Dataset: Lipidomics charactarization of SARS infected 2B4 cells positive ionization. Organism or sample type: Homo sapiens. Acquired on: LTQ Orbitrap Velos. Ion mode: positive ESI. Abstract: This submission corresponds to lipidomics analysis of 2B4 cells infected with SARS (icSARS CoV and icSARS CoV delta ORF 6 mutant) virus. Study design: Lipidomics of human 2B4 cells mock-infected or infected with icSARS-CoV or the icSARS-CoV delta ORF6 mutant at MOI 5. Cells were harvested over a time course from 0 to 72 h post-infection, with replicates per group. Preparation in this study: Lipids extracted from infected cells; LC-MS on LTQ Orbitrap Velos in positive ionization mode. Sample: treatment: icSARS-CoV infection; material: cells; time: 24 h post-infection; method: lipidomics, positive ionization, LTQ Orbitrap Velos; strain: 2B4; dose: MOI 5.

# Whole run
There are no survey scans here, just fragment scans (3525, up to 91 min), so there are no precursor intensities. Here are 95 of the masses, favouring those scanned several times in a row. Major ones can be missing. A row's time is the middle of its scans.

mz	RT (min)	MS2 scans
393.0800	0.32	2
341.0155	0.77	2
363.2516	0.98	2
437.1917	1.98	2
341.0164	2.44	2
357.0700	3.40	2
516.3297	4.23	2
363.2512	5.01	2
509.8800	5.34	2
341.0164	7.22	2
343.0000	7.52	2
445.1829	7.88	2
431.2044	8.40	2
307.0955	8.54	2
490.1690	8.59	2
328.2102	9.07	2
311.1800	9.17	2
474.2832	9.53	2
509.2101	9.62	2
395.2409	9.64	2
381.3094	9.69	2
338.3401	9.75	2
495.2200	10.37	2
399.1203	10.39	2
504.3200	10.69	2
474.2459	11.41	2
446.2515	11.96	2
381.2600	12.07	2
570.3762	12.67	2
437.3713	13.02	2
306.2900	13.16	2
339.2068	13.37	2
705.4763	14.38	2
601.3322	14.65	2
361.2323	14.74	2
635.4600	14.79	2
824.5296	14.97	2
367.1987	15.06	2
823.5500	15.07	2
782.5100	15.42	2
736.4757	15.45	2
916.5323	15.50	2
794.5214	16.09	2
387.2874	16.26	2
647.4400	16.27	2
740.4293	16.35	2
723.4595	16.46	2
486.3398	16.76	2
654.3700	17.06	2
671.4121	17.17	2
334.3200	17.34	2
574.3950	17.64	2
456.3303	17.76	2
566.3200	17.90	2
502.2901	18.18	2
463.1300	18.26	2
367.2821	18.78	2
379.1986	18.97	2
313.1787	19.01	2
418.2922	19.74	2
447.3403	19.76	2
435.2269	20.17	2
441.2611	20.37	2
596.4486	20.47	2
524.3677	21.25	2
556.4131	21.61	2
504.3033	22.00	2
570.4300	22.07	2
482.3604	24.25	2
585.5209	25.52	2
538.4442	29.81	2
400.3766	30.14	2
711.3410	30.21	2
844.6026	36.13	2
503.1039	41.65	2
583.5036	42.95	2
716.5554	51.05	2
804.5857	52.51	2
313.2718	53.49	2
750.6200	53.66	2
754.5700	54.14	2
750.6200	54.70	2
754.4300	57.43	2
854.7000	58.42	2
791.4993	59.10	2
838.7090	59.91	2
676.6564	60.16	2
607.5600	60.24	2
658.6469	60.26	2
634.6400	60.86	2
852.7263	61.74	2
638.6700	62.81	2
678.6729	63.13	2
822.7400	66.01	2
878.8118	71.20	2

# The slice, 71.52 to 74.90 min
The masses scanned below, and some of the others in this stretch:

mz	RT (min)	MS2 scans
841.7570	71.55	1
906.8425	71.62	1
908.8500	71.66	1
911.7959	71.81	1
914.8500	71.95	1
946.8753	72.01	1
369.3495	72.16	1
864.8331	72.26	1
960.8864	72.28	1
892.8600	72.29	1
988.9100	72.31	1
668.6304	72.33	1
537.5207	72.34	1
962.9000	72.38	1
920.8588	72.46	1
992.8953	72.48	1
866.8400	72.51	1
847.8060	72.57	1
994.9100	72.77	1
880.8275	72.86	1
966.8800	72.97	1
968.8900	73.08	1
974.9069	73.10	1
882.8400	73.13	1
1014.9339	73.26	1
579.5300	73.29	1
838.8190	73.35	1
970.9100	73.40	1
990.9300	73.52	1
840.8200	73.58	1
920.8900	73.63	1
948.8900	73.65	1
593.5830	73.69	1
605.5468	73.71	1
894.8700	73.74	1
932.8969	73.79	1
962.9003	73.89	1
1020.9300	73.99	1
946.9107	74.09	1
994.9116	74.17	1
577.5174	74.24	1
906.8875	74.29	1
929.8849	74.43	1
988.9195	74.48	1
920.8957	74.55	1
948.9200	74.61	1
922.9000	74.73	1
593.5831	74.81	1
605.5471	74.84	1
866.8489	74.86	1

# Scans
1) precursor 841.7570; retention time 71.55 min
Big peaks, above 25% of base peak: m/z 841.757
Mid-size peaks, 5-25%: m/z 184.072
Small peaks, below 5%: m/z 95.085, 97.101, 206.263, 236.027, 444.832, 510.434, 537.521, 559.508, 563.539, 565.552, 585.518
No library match. No formula scored well. By mass alone: 97.101 C7H13+, 95.085 C7H11+.

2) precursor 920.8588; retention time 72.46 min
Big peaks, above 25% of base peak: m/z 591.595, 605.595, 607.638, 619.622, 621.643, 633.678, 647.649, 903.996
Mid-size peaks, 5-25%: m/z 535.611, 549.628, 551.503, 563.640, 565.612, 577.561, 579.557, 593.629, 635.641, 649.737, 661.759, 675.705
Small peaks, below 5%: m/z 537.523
Ion formula probably C58H114NO6+.

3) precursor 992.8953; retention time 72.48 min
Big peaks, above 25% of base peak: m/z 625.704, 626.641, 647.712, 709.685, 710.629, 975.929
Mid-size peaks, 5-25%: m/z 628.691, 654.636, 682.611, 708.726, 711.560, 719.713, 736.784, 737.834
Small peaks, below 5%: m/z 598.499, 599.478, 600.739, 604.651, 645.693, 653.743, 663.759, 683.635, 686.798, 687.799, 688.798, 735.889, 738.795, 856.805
Ion formula probably C65H118NO5+. Another ion of the same compound would help confirm this.

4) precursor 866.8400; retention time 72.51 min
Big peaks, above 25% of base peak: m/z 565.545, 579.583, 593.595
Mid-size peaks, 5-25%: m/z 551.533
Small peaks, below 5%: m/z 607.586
Ion formula probably C55H110NO5+. The selected precursor is its M+2 isotope peak.

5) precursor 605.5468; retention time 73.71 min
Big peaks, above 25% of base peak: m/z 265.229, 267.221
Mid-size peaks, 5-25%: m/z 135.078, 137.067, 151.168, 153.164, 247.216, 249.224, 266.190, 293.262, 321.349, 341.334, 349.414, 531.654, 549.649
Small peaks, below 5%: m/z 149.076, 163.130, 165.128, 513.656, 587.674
Composition C39H73O4+; not identified further. A better scan would help confirm this.

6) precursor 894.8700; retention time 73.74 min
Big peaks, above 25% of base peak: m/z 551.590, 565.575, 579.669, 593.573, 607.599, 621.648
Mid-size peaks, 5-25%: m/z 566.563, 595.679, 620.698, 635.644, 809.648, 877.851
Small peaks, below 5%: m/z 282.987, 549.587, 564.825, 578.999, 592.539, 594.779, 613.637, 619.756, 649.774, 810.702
Ion formula probably C57H114NO5+. The selected precursor is its M+2 isotope peak.

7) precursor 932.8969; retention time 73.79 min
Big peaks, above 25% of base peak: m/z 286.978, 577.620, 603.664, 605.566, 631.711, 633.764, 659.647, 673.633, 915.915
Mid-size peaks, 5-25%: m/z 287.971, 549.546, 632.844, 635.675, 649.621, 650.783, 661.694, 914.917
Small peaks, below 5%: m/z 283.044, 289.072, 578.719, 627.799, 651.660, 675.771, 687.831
Ion formula probably C60H118NO5+. A better scan would help confirm this.

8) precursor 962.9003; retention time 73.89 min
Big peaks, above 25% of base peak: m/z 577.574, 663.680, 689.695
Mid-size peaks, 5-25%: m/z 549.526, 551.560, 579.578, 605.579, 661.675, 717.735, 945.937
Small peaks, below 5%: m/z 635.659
Ion formula probably C61H120NO6+.

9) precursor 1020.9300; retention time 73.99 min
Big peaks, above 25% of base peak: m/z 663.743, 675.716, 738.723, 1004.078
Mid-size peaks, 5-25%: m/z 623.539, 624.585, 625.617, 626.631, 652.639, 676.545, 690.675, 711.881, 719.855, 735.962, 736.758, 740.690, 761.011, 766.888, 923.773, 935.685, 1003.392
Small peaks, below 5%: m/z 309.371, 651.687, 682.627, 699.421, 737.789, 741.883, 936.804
Ion formula probably C67H122NO5+. Another ion of the same compound would help confirm this.

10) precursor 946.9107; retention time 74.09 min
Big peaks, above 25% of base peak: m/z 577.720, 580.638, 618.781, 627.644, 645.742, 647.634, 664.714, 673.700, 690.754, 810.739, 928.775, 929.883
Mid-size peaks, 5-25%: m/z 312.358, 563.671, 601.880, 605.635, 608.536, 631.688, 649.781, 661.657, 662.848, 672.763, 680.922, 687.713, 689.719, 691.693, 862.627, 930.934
Ion formula probably C61H120NO5+.

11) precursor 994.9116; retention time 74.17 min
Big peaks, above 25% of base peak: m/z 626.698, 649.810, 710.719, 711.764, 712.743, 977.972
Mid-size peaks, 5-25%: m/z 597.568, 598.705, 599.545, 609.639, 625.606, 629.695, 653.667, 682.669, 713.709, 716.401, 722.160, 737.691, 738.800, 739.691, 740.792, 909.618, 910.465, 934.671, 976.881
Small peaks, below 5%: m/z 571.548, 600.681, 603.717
Ion formula probably C65H120NO5+. Another ion of the same compound would help confirm this.

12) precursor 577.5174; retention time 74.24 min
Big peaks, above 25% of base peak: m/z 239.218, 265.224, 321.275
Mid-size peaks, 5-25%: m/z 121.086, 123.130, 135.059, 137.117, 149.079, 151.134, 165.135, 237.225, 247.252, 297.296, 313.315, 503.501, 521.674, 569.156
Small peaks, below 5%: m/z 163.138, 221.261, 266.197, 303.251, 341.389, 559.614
Ion formula probably C37H69O4+. A better scan would help confirm this.

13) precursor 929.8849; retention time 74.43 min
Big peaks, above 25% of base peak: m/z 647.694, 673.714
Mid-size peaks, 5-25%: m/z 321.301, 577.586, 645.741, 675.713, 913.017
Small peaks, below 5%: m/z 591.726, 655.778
Ion formula probably C61H117O5+. A better scan would help confirm this. Much of the strong signal is not assigned to this ion.

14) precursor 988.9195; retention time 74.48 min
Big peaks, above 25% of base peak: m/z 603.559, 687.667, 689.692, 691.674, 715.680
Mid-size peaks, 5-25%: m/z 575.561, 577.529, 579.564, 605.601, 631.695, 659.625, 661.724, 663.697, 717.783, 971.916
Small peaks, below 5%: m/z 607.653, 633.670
Ion formula probably C63H122NO6+. A better scan would help confirm this.

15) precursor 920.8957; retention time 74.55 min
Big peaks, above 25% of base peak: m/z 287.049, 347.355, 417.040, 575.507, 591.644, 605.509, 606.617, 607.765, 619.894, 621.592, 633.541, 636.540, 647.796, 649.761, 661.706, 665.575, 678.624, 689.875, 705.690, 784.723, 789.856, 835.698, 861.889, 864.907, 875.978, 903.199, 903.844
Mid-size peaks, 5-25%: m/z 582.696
Ion formula probably C59H118NO5+.

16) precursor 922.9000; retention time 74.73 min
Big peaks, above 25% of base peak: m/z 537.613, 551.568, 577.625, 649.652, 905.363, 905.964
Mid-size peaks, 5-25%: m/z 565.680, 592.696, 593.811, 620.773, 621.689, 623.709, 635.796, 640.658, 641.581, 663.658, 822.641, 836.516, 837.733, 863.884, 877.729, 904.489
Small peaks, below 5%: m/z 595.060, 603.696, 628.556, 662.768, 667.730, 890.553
Ion formula probably C59H118NO5+. The selected precursor is its M+2 isotope peak.

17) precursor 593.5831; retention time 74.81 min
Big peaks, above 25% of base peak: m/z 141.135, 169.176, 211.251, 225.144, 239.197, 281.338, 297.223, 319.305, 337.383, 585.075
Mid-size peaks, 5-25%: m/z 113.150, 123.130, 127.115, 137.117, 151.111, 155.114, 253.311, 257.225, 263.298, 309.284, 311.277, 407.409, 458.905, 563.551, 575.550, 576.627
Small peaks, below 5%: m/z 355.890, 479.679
Ion formula probably C39H77O3+. A better scan would help confirm this. Much of the strong signal is not assigned to this ion.

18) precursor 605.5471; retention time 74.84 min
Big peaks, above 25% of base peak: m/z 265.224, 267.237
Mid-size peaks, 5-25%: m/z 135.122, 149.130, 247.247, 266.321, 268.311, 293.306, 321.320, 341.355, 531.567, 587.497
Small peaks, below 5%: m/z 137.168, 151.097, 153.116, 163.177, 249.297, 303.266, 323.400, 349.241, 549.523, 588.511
Ion formula probably C39H73O4+.

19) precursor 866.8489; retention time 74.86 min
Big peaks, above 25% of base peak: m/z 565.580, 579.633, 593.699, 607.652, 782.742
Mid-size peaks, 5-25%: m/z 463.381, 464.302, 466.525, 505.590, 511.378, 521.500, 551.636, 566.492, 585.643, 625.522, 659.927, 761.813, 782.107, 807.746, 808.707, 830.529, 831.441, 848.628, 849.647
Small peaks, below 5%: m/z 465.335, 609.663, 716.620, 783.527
Ion formula probably C55H112NO5+. A better scan would help confirm this.

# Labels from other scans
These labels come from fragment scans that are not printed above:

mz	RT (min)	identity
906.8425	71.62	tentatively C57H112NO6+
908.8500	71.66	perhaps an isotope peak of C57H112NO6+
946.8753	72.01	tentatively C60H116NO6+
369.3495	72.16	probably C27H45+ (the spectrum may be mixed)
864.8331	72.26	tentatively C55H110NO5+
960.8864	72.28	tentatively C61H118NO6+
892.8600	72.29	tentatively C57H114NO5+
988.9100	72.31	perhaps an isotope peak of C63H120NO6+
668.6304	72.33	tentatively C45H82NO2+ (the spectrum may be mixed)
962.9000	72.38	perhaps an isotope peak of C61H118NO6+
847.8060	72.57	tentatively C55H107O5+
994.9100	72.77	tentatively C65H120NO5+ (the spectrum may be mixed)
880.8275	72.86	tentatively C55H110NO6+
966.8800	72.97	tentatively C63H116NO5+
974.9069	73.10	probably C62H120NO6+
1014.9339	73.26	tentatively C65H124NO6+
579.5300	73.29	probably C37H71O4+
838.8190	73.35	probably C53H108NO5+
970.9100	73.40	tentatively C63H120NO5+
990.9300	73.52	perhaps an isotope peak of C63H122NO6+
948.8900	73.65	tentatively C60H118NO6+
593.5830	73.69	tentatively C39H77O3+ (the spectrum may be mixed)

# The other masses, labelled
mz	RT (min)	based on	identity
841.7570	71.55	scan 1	unknown
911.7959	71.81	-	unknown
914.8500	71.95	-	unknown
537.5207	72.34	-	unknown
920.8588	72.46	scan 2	tentatively C58H114NO6+
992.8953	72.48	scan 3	tentatively C65H118NO5+
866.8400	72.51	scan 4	perhaps an isotope peak of C55H110NO5+
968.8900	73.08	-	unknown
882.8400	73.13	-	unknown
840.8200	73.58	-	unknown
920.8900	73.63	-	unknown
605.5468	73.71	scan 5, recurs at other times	probably C39H73O4+ (perhaps background, or a peak's tail)
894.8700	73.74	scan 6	perhaps an isotope peak of C57H114NO5+
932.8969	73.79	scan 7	tentatively C60H118NO5+
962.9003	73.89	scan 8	tentatively C61H120NO6+
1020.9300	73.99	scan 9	tentatively C67H122NO5+
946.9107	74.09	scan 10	tentatively C61H120NO5+
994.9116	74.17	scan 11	tentatively C65H120NO5+
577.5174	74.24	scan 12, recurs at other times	tentatively C37H69O4+ (perhaps background, or a peak's tail)
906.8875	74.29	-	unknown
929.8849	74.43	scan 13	tentatively C61H117O5+ (the spectrum may be mixed)
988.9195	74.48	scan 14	tentatively C63H122NO6+
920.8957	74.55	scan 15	tentatively C59H118NO5+
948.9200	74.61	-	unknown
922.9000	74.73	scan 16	perhaps an isotope peak of C59H118NO5+
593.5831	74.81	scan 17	tentatively C39H77O3+ (the spectrum may be mixed)
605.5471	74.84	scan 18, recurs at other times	tentatively C39H73O4+ (perhaps background, or a peak's tail)
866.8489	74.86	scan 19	tentatively C55H112NO5+